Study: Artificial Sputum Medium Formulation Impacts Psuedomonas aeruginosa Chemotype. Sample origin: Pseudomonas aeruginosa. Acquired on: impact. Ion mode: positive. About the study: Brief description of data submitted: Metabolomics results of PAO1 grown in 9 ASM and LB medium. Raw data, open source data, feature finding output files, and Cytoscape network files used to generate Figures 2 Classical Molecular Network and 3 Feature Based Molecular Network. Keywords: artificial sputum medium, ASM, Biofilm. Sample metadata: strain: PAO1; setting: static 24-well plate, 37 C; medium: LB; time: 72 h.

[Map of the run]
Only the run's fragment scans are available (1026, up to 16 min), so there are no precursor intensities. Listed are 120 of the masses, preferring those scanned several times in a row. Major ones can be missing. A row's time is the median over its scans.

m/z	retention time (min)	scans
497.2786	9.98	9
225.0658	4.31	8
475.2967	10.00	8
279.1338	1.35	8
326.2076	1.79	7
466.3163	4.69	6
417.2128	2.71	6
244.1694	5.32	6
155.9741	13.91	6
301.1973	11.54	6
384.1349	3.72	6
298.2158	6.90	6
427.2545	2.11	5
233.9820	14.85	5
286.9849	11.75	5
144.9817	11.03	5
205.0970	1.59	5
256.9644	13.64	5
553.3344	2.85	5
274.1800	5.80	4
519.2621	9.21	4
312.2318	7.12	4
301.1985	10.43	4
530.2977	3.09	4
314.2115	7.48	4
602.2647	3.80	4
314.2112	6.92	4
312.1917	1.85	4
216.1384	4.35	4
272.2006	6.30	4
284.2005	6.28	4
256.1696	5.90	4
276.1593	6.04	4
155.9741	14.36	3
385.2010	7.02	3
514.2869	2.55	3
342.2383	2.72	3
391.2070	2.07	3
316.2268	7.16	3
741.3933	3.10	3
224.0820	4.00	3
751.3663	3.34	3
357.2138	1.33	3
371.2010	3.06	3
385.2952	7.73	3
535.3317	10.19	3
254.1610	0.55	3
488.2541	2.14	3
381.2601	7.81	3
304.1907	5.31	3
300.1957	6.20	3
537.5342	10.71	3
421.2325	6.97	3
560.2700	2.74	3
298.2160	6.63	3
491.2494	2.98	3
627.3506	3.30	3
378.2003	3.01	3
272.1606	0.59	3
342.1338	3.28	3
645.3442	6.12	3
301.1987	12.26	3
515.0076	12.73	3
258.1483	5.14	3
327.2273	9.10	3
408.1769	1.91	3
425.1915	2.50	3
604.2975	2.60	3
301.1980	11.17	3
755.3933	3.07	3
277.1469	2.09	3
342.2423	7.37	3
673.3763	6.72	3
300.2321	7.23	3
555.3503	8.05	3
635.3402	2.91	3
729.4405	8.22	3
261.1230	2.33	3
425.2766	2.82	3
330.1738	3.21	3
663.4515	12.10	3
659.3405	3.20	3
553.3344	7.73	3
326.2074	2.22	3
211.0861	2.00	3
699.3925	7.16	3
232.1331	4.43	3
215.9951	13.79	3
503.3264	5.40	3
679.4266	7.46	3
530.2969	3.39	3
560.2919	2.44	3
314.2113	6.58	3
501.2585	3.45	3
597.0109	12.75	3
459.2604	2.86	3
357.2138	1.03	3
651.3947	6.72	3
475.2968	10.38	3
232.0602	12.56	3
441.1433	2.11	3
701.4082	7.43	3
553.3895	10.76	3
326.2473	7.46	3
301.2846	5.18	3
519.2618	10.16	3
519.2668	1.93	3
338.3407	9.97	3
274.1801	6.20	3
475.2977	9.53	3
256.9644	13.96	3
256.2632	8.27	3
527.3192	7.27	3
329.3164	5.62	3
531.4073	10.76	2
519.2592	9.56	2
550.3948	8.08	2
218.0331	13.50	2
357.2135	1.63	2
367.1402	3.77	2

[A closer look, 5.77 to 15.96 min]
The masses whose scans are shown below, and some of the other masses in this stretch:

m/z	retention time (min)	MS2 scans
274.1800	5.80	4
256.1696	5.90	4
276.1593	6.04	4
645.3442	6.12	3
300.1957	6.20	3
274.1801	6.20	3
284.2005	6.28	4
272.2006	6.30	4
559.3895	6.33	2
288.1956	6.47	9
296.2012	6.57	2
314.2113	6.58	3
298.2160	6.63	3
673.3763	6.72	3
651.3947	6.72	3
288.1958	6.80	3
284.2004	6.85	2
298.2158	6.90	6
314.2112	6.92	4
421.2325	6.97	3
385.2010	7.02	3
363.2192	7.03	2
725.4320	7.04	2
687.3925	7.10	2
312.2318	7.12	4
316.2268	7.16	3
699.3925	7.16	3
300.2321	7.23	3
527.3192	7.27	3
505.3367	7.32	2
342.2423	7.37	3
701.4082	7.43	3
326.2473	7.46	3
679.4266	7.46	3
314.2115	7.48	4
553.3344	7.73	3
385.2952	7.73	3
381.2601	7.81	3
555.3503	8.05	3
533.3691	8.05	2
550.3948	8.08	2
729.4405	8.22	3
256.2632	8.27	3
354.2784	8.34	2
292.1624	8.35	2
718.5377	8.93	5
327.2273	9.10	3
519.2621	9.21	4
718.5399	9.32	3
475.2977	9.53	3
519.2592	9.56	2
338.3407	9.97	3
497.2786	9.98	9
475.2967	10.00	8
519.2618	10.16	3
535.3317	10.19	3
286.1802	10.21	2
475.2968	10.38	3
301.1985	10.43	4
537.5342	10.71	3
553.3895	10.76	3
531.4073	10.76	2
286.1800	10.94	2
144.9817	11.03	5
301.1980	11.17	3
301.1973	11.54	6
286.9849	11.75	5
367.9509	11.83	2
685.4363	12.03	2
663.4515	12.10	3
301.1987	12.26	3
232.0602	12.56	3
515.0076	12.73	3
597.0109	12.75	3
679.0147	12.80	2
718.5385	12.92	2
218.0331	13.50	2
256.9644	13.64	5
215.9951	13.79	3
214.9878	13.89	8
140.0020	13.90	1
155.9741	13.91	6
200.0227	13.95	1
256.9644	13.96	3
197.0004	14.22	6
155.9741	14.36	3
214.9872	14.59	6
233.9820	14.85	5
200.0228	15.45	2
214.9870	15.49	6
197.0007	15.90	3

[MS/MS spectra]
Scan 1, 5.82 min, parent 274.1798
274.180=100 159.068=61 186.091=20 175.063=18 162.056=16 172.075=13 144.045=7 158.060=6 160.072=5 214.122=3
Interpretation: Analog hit: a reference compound | CCCCCC=CCc1c(C)c(O)c2ccccc2[n+]1[O-] | [M+H]+ | delta -12.0000 | -C. Ion C17H24NO2+, neutral C17H23NO2. Treat the relationship as a lead only.
Fragment ions: m/z 274.180 precursor; m/z 214.122 C14H16NO+ (loss of C3H8O); m/z 186.091 C12H12NO+ (loss of C5H12O); m/z 175.063 C10H9NO2+•; m/z 172.075 C11H10NO+; m/z 162.056 C9H8NO2+; m/z 159.068 C10H9NO+•; m/z 158.060 C10H8NO+; m/z 144.045 C9H6NO+

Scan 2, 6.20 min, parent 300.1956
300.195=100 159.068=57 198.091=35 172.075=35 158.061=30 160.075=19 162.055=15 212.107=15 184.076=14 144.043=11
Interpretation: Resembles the [M+H]+ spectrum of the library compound (CCCCCC=CCc1c(C)c(O)c2ccccc2[n+]1[O-], m/z 286.1802); the precursor differs by +CH2. Ion C19H26NO2+, neutral C19H25NO2. Most simply one more CH2 (methylated form or homolog), position undetermined. The formula is firmer than the structure.
Fragment ions: m/z 300.195 precursor; m/z 212.107 C14H14NO+ (loss of C5H12O); m/z 198.091 C13H12NO+; m/z 184.076 C12H10NO+; m/z 172.075 C11H10NO+; m/z 162.055 C9H8NO2+; m/z 160.075 C10H10NO+; m/z 159.068 C10H9NO+•; m/z 144.043 C9H6NO+

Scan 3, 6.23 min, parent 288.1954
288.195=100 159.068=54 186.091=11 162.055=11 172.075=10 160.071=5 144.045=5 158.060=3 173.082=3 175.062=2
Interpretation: The ion is C18H26NO2+. Confidence 1.00.
Fragment ions: m/z 288.195 precursor; m/z 186.091 C12H12NO+; m/z 172.075 C11H10NO+; m/z 162.055 C9H8NO2+; m/z 159.068 C10H9NO+•; m/z 158.060 C10H8NO+; m/z 144.045 C9H6NO+

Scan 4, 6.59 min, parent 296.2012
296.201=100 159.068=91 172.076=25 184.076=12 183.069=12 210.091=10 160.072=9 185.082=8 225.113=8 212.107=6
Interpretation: The ion is C20H26NO+. Confidence 0.99.
Fragment ions: m/z 296.201 precursor; m/z 212.107 C14H14NO+ (loss of C6H12); m/z 210.091 C14H12NO+ (loss of C6H14); m/z 184.076 C12H10NO+; m/z 172.076 C11H10NO+; m/z 159.068 C10H9NO+•

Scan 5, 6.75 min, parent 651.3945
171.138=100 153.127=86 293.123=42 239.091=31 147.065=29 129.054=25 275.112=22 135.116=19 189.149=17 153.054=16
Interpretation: Likely formula C32H58O13 ([M+H]+, ion C32H59O13+). Confidence 1.00.
Fragment ions: m/z 293.123 C12H21O8+; m/z 275.112 C12H19O7+; m/z 239.091 C12H15O5+; m/z 189.149 C10H21O3+; m/z 171.138 C10H19O2+; m/z 153.127 C10H17O+; m/z 153.054 C8H9O3+; m/z 147.065 C6H11O4+; m/z 135.116 C10H15+; m/z 129.054 C6H9O3+
Ranked candidates for C32H58O13 [M+H]+: Rha-Rha-C10-C10, CCCCCCCC(CC(=O)O)OC(=O)CC(CCCCCCC)OC1OC(C)C(O)C(O)C1OC1OC(C)C(O)C(O)C1O 0.49; CCCCCCCC(CC(=O)O)OC(=O)CC(CCCCCCC)OC1OC(C)C(O)C(OC2OC(C)C(O)C(O)C2O)C1O 0.08; other 0.43

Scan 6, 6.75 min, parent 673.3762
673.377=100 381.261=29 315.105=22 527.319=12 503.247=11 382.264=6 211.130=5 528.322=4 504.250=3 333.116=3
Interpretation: Comes out with scan 5, and together they fit one molecule, C32H58O13, as [M+H]+ there and [M+Na]+ here. Tentatively Rha-Rha-C10-C10, CCCCCCCC(CC(=O)O)OC(=O)CC(CCCCCCC)OC1OC(C)C(O)C(O)C1OC1OC(C)C(O)C(O)C1O or a related isomer (C32H58O13, [M+Na]+). Confidence 0.67.
Fragment ions: m/z 673.377 precursor; m/z 381.261 C20H38NaO5+; m/z 333.116 C12H22NaO9+; m/z 315.105 C12H20NaO8+; m/z 211.130 C10H20NaO3+

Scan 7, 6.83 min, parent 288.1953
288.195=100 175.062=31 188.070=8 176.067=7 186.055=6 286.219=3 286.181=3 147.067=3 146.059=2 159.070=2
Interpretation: The ion is C18H26NO2+. Confidence 1.00.
Fragment ions: m/z 288.195 precursor; m/z 188.070 C11H10NO2+; m/z 175.062 C10H9NO2+•; m/z 146.059 C9H8NO+

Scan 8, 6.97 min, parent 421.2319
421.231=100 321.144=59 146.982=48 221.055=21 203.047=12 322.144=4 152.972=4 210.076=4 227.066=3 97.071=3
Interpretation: Likely formula C18H39O7P ([M+Na]+, ion C18H39NaO7P+). Confidence 0.96.
Fragment ions: m/z 421.231 precursor; m/z 321.144 C12H27NaO6P+; m/z 221.055 C6H15NaO5P+; m/z 146.982 C2H5NaO4P+
Ranked candidates for C18H39O7P [M+Na]+: Tri(butoxyethyl)phosphate, CCCCOCCOP(=O)(OCCOCCCC)OCCOCCCC 0.17; other 0.83

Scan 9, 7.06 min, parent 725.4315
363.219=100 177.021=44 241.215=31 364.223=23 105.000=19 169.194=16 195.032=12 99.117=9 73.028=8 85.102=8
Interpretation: The ion is C36H69O10S2+. Confidence 0.92.
Fragment ions: m/z 363.219 C18H35O5S+; m/z 241.215 C15H29O2+; m/z 195.032 C6H11O5S+; m/z 177.021 C6H9O4S+; m/z 169.194 C12H25+; m/z 105.000 C3H5O2S+; m/z 99.117 C7H15+; m/z 85.102 C6H13+; m/z 73.028 C3H5O2+

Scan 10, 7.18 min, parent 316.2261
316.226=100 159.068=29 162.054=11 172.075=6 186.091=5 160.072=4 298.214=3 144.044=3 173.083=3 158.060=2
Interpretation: Likely formula C20H29NO2 ([M+H]+, ion C20H30NO2+). Confidence 1.00.
Fragment ions: m/z 316.226 precursor; m/z 186.091 C12H12NO+; m/z 172.075 C11H10NO+; m/z 162.054 C9H8NO2+; m/z 159.068 C10H9NO+•; m/z 158.060 C10H8NO+; m/z 144.044 C9H6NO+
Ranked candidates for C20H29NO2 [M+H]+: CCCCCCCCCCCc1cc(O)c2ccccc2[n+]1[O-] (in silico) 0.13; other 0.87

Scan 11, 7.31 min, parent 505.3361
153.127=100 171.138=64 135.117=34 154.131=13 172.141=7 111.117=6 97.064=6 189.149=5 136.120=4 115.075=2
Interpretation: Putatively Rha-C10-C10 (C26H48O9, [M+H]+): CCCCCCCC(CC(=O)O)OC(=O)CC(CCCCCCC)OC1OC(C)C(O)C(O)C1O Stereochemistry is not determined.
Fragment ions: m/z 189.149 C10H21O3+; m/z 171.138 C10H19O2+; m/z 153.127 C10H17O+; m/z 135.117 C10H15+; m/z 115.075 C6H11O2+; m/z 111.117 C8H15+; m/z 97.064 C6H9O+

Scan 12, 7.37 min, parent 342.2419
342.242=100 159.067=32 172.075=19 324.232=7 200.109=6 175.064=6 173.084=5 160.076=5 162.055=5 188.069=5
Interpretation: Likely formula C22H31NO2 ([M+H]+, ion C22H32NO2+). Confidence 0.96. Likely class: Quinolines and derivatives.
Fragment ions: m/z 342.242 precursor; m/z 324.232 C22H30NO+ (loss of H2O); m/z 188.069 C11H10NO2+; m/z 173.084 C11H11NO+•; m/z 172.075 C11H10NO+; m/z 162.055 C9H8NO2+; m/z 160.076 C10H10NO+; m/z 159.067 C10H9NO+•

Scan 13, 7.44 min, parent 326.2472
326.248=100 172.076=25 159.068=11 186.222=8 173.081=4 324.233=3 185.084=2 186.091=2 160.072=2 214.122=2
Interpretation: Likely formula C22H31NO ([M+H]+, ion C22H32NO+). Confidence 0.96. Likely class: Quinolines and derivatives.
Fragment ions: m/z 326.248 precursor; m/z 214.122 C14H16NO+; m/z 186.091 C12H12NO+; m/z 172.076 C11H10NO+; m/z 159.068 C10H9NO+•

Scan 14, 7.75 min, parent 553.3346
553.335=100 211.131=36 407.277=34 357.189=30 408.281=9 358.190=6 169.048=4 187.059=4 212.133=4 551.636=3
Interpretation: Likely formula C28H50O9 ([M+Na]+, ion C28H50NaO9+). Confidence 0.97.
Fragment ions: m/z 553.335 precursor; m/z 357.189 C18H29O7+; m/z 211.131 C10H20NaO3+; m/z 187.059 C8H11O5+; m/z 169.048 C8H9O4+
Ranked candidates for C28H50O9 [M+Na]+: CCCCCCC=CCC(CC(=O)OC(CCCCCCC)CC(=O)O)OC1OC(C)C(O)C(O)C1O 0.12; CCCCCCCC=CC(CC(=O)O)OC(=O)CC(CCCCCCC)OC1OC(C)C(O)C(O)C1O (in silico) 0.11; other 0.77

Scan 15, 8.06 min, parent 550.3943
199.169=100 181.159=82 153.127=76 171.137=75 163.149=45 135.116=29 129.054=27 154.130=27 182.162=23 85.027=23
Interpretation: The ion is C28H56NO9+. This ion alone may not settle the call. Confidence 0.97.
Fragment ions: m/z 199.169 C12H23O2+; m/z 171.137 C10H19O2+; m/z 163.149 C12H19+; m/z 153.127 C10H17O+; m/z 135.116 C10H15+; m/z 129.054 C6H9O3+; m/z 85.027 C4H5O2+

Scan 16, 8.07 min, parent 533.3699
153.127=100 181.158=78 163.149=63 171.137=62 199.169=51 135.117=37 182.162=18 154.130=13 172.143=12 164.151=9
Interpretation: Tentatively CCCCCCCCCC(CC(=O)OC(CCCCCCC)CC(=O)O)OC1OC(C)C(O)C(O)C1O or a related isomer (C28H52O9, [M+H]+). Confidence 0.53.
Fragment ions: m/z 199.169 C12H23O2+; m/z 181.158 C12H21O+; m/z 171.137 C10H19O2+; m/z 163.149 C12H19+; m/z 153.127 C10H17O+; m/z 135.117 C10H15+
Ranked candidates for C28H52O9 [M+H]+: CCCCCCCCCC(CC(=O)OC(CCCCCCC)CC(=O)O)OC1OC(C)C(O)C(O)C1O 0.26; CCCCCCCCCC(CC(=O)O)OC(=O)CC(CCCCCCC)OC1OC(C)C(O)C(O)C1O 0.18; other 0.56

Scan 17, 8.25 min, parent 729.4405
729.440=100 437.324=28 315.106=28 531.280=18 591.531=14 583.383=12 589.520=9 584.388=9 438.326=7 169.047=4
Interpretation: Likely formula C36H66O13 ([M+Na]+, ion C36H66NaO13+). Confidence 0.94.
Fragment ions: m/z 729.440 precursor; m/z 583.383 C32H55O9+; m/z 531.280 C26H43O11+; m/z 437.324 C24H46NaO5+; m/z 169.047 C6H10NaO4+
Ranked candidates for C36H66O13 [M+Na]+: CCCCCCCCCC(CC(=O)O)OC(=O)CC(CCCCCCCCC)OC1OC(C)C(O)C(O)C1OC1OC(C)C(O)C(O)C1O 0.44; other 0.56

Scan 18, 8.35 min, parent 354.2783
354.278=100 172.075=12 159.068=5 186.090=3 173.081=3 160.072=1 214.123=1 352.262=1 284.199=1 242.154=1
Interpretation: Likely formula C24H35NO ([M+H]+, ion C24H36NO+). Confidence 0.99.
Fragment ions: m/z 354.278 precursor; m/z 242.154 C16H20NO+; m/z 214.123 C14H16NO+; m/z 172.075 C11H10NO+; m/z 159.068 C10H9NO+•
Ranked candidates for C24H35NO [M+H]+: CCCCCCCCC=CCCCCCc1cc(=O)c2ccccc2[nH]1 (in silico) 0.12; other 0.88

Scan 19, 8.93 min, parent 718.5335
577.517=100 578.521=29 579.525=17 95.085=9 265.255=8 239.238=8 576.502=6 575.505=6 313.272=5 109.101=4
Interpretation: The ion is C39H77NO8P+. Confidence 0.95. Likely class: Glycerophospholipids.
Fragment ions: m/z 577.517 C37H69O4+; m/z 109.101 C8H13+; m/z 95.085 C7H11+

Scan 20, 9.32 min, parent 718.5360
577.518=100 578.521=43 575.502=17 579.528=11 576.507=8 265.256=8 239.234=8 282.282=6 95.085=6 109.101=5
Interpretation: Fragments are those of a phosphatidylethanolamine. Mass fits PE 34:1, C39H76NO8P, as [M+H]+. Only the total of carbons and double bonds is known.
Fragment ions: m/z 577.518 C37H69O4+; m/z 575.502 C37H67O4+; m/z 109.101 C8H13+; m/z 95.085 C7H11+

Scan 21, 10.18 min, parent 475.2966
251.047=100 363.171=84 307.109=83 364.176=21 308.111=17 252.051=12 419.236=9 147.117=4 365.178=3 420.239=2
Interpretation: Likely formula C28H43O4P ([M+H]+, ion C28H44O4P+). Confidence 0.90.
Fragment ions: m/z 363.171 C20H28O4P+; m/z 307.109 C16H20O4P+; m/z 251.047 C12H12O4P+

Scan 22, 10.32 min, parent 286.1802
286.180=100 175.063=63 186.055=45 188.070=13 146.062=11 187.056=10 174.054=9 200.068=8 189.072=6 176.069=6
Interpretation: Likely formula C18H23NO2 ([M+H]+, ion C18H24NO2+). Confidence 0.94. Likely class: Quinolines and derivatives.
Fragment ions: m/z 286.180 precursor; m/z 188.070 C11H10NO2+ (loss of C7H14); m/z 186.055 C11H8NO2+; m/z 175.063 C10H9NO2+•; m/z 174.054 C10H8NO2+

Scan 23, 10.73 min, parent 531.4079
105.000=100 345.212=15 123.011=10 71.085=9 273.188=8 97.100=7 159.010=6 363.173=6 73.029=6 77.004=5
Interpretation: Likely formula C30H58O5S ([M+H]+, ion C30H59O5S+). Confidence 0.97.
Fragment ions: m/z 273.188 C15H29O2S+; m/z 123.011 C3H7O3S+; m/z 105.000 C3H5O2S+; m/z 97.100 C7H13+; m/z 73.029 C3H5O2+; m/z 71.085 C5H11+
Ranked candidates for C30H58O5S [M+H]+: Didodecyl 3,3'-sulphinylbispropionate, CCCCCCCCCCCCOC(=O)CC[S+]([O-])CCC(=O)OCCCCCCCCCCCC 0.44; CCCCCCCCCCCCOC(=O)CCSCCC(=O)OCCCCCCC(O)CCCCC 0.04; CCCCCCCCCCCCOC(=O)CCSCC(O)C(=O)OCCCCCCCCCCCC 0.03; CCCCCCCCCCCCOC(=O)CCSCCC(=O)OCCCCCCCCCCCCO (in silico) 0.03; other 0.46

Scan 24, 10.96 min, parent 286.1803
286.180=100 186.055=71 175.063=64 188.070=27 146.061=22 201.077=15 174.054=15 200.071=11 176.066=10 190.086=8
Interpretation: Likely formula C18H23NO2 ([M+H]+, ion C18H24NO2+). Confidence 0.95. Likely class: Quinolines and derivatives.
Fragment ions: m/z 286.180 precursor; m/z 200.071 C12H10NO2+ (loss of C6H14); m/z 190.086 C11H12NO2+ (loss of C7H12); m/z 188.070 C11H10NO2+ (loss of C7H14); m/z 186.055 C11H8NO2+; m/z 175.063 C10H9NO2+•; m/z 174.054 C10H8NO2+; m/z 146.061 C9H8NO+

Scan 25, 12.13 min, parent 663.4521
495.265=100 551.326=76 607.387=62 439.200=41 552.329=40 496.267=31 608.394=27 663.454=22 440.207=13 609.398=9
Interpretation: [M+H]+, C42H63O4P, CC(C)(C)c1ccc(OP(=O)(Oc2ccc(C(C)(C)C)cc2C(C)(C)C)Oc2ccc(C(C)(C)C)cc2C(C)(C)C)c(C(C)(C)C)c1, Tris(2,4-di-tert-butylphenyl)phosphate [level 2].
Fragment ions: m/z 663.454 precursor; m/z 551.326 C34H48O4P+; m/z 495.265 C30H40O4P+

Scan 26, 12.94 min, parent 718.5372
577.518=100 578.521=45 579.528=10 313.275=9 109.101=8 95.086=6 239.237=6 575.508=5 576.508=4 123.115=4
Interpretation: [M+H]+ of PE 34:1, C39H76NO8P (rule-based lipid annotation). Sum composition; the individual chains are not resolved.
Fragment ions: m/z 577.518 C37H69O4+; m/z 239.237 C16H31O+; m/z 109.101 C8H13+; m/z 95.086 C7H11+

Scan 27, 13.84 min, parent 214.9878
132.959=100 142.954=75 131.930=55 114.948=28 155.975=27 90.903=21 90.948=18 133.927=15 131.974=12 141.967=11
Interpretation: Likely inorganic or metal-containing ion. Confidence 0.80.

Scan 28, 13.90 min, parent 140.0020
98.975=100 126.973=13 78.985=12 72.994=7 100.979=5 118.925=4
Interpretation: Likely inorganic or metal-containing ion. This scan alone may not settle the call. Confidence 0.78.

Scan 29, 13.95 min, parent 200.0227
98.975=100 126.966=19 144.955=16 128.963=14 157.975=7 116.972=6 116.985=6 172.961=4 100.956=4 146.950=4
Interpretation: Likely inorganic or metal-containing ion. Confidence 0.80.

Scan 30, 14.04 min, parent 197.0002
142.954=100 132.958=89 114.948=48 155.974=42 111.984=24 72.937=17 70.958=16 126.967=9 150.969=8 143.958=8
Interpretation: Likely inorganic or metal-containing ion. Confidence 0.80.

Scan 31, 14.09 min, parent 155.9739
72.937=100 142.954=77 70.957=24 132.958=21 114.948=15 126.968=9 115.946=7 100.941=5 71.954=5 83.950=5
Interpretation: Likely inorganic or metal-containing ion. Confidence 0.80.

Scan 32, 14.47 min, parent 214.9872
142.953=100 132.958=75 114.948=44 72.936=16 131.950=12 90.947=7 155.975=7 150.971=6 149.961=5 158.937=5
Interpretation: Likely inorganic or metal-containing ion. Confidence 0.80.

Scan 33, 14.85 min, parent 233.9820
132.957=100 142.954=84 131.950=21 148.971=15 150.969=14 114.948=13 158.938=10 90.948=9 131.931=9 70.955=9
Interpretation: Likely inorganic or metal-containing ion. Confidence 0.80.

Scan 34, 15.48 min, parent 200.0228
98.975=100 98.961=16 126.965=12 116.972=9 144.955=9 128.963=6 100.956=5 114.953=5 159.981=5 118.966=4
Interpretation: Likely inorganic or metal-containing ion. Confidence 0.80.

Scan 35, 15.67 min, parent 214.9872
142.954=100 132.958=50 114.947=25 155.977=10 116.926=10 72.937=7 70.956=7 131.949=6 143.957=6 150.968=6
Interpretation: Likely inorganic or metal-containing ion. Confidence 0.80.

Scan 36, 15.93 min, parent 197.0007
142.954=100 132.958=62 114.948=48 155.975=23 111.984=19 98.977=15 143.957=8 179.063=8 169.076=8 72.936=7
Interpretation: Likely inorganic or metal-containing ion. Confidence 0.80.

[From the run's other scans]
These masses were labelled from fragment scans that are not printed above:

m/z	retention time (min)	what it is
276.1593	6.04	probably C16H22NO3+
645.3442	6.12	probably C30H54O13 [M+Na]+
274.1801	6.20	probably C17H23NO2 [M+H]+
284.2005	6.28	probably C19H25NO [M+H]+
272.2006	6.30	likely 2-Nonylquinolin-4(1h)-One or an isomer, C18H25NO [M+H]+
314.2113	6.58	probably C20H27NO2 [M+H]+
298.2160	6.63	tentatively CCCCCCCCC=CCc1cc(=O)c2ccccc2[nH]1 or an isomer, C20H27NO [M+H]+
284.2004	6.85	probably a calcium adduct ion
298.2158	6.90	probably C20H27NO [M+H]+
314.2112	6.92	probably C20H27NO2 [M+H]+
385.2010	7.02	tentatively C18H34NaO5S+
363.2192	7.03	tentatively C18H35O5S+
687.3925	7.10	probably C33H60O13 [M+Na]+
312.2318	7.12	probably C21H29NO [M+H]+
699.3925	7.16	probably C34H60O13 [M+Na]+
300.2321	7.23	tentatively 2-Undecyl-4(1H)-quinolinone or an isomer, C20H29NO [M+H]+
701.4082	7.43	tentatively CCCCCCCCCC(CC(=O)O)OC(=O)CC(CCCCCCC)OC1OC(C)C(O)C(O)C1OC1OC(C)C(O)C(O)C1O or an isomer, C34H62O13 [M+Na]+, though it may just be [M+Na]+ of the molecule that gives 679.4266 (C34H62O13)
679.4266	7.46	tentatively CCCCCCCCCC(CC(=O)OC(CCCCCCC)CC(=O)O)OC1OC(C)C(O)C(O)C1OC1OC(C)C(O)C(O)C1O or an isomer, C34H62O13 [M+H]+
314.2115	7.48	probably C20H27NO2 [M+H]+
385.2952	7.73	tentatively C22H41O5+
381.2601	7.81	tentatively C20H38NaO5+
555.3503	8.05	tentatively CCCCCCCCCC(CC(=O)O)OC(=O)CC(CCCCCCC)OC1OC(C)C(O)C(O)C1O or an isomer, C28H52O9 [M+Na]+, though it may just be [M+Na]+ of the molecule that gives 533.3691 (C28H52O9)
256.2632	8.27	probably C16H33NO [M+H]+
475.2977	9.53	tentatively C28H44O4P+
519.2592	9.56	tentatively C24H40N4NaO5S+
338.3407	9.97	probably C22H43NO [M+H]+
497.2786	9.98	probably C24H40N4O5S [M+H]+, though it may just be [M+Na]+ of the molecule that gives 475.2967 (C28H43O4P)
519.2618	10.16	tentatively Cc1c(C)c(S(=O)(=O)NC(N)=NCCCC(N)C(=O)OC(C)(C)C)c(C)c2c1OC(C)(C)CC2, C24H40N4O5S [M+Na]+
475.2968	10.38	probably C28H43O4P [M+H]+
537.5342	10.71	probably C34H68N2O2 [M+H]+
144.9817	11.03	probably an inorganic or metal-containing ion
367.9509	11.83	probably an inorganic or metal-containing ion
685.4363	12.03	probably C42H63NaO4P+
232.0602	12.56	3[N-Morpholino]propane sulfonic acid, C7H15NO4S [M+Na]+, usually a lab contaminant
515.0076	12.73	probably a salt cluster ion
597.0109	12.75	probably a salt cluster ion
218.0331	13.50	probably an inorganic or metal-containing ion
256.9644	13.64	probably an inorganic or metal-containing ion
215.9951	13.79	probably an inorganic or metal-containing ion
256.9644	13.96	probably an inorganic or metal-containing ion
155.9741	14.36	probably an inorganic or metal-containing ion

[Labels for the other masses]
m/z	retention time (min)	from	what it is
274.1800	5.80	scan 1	probably C17H23NO2 [M+H]+
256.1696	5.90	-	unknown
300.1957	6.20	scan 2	probably C19H25NO2 [M+H]+
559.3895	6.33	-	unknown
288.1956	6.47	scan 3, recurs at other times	C18H26NO2+ (perhaps background, or a peak's tail)
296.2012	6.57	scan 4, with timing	probably [M+H-H2O]+ of the molecule that gives 314.2113 (C20H27NO2)
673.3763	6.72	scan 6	tentatively Rha-Rha-C10-C10 or an isomer, C32H58O13 [M+Na]+
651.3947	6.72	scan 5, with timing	probably [M+H]+ of the molecule that gives 673.3763 (tentatively Rha-Rha-C10-C10 or an isomer)
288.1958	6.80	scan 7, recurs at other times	C18H26NO2+ (perhaps background, or a peak's tail)
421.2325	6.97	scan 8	probably C18H39O7P [M+Na]+
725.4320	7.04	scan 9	C36H69O10S2+
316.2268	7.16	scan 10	probably C20H29NO2 [M+H]+
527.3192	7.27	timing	probably [M+Na]+ of the molecule that gives 505.3367 (putatively Rha-C10-C10 or an isomer)
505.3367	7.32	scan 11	putatively Rha-C10-C10 or an isomer, C26H48O9 [M+H]+
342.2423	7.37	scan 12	probably C22H31NO2 [M+H]+
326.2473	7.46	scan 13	probably C22H31NO [M+H]+
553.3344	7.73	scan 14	probably C28H50O9 [M+Na]+
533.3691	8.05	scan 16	tentatively CCCCCCCCCC(CC(=O)OC(CCCCCCC)CC(=O)O)OC1OC(C)C(O)C(O)C1O or an isomer, C28H52O9 [M+H]+
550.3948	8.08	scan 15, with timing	probably [M+NH4]+ of the molecule that gives 533.3691 (C28H52O9)
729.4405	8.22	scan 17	probably C36H66O13 [M+Na]+
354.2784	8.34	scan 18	probably C24H35NO [M+H]+
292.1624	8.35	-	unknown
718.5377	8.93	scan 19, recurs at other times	C39H77NO8P+ (perhaps background, or a peak's tail)
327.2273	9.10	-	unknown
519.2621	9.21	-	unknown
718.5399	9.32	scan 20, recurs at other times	PE 34:1, C39H76NO8P [M+H]+ (perhaps background, or a peak's tail)
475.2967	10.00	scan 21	probably C28H43O4P [M+H]+
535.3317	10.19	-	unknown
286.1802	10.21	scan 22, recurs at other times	probably C18H23NO2 [M+H]+ (perhaps background, or a peak's tail)
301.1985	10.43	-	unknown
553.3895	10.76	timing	probably [M+Na]+ of the molecule that gives 531.4073 (C30H58O5S)
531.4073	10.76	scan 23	probably C30H58O5S [M+H]+
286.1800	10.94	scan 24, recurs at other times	probably C18H23NO2 [M+H]+ (perhaps background, or a peak's tail)
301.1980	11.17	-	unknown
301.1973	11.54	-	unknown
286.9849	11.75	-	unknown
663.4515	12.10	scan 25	putatively Tris(2,4-di-tert-butylphenyl)phosphate, C42H63O4P [M+H]+, usually a lab contaminant
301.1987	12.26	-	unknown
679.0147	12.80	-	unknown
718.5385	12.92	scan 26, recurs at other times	PE 34:1, C39H76NO8P [M+H]+ (perhaps background, or a peak's tail)
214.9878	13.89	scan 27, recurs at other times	probably an inorganic or metal-containing ion (perhaps background, or a peak's tail)
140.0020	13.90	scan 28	probably an inorganic or metal-containing ion
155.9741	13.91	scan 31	probably an inorganic or metal-containing ion
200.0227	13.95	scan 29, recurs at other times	probably an inorganic or metal-containing ion (perhaps background, or a peak's tail)
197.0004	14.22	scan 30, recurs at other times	probably an inorganic or metal-containing ion (perhaps background, or a peak's tail)
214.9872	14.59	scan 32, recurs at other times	probably an inorganic or metal-containing ion (perhaps background, or a peak's tail)
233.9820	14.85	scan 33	probably an inorganic or metal-containing ion
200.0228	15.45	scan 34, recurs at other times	probably an inorganic or metal-containing ion (perhaps background, or a peak's tail)
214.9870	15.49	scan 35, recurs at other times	probably an inorganic or metal-containing ion (perhaps background, or a peak's tail)
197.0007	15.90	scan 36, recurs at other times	probably an inorganic or metal-containing ion (perhaps background, or a peak's tail)

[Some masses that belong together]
- At 6.58 min, 2 masses probably come from one molecule, C20H27NO2: 314.2113 [M+H]+ and 296.2012 [M+H-H2O]+.
- At 6.72 min, 2 masses probably come from one molecule, tentatively Rha-Rha-C10-C10 or an isomer (C32H58O13): 673.3763 [M+Na]+ and 651.3947 [M+H]+.
- At 7.32 min, 2 masses probably come from one molecule, putatively Rha-C10-C10 or an isomer (C26H48O9): 505.3367 [M+H]+ and 527.3192 [M+Na]+.
- At 8.05 min, 2 masses probably come from one molecule, tentatively CCCCCCCCCC(CC(=O)OC(CCCCCCC)CC(=O)O)OC1OC(C)C(O)C(O)C1O or an isomer (C28H52O9): 533.3691 [M+H]+ and 550.3948 [M+NH4]+.
- At 10.76 min, 2 masses probably come from one molecule, C30H58O5S: 531.4073 [M+H]+ and 553.3895 [M+Na]+.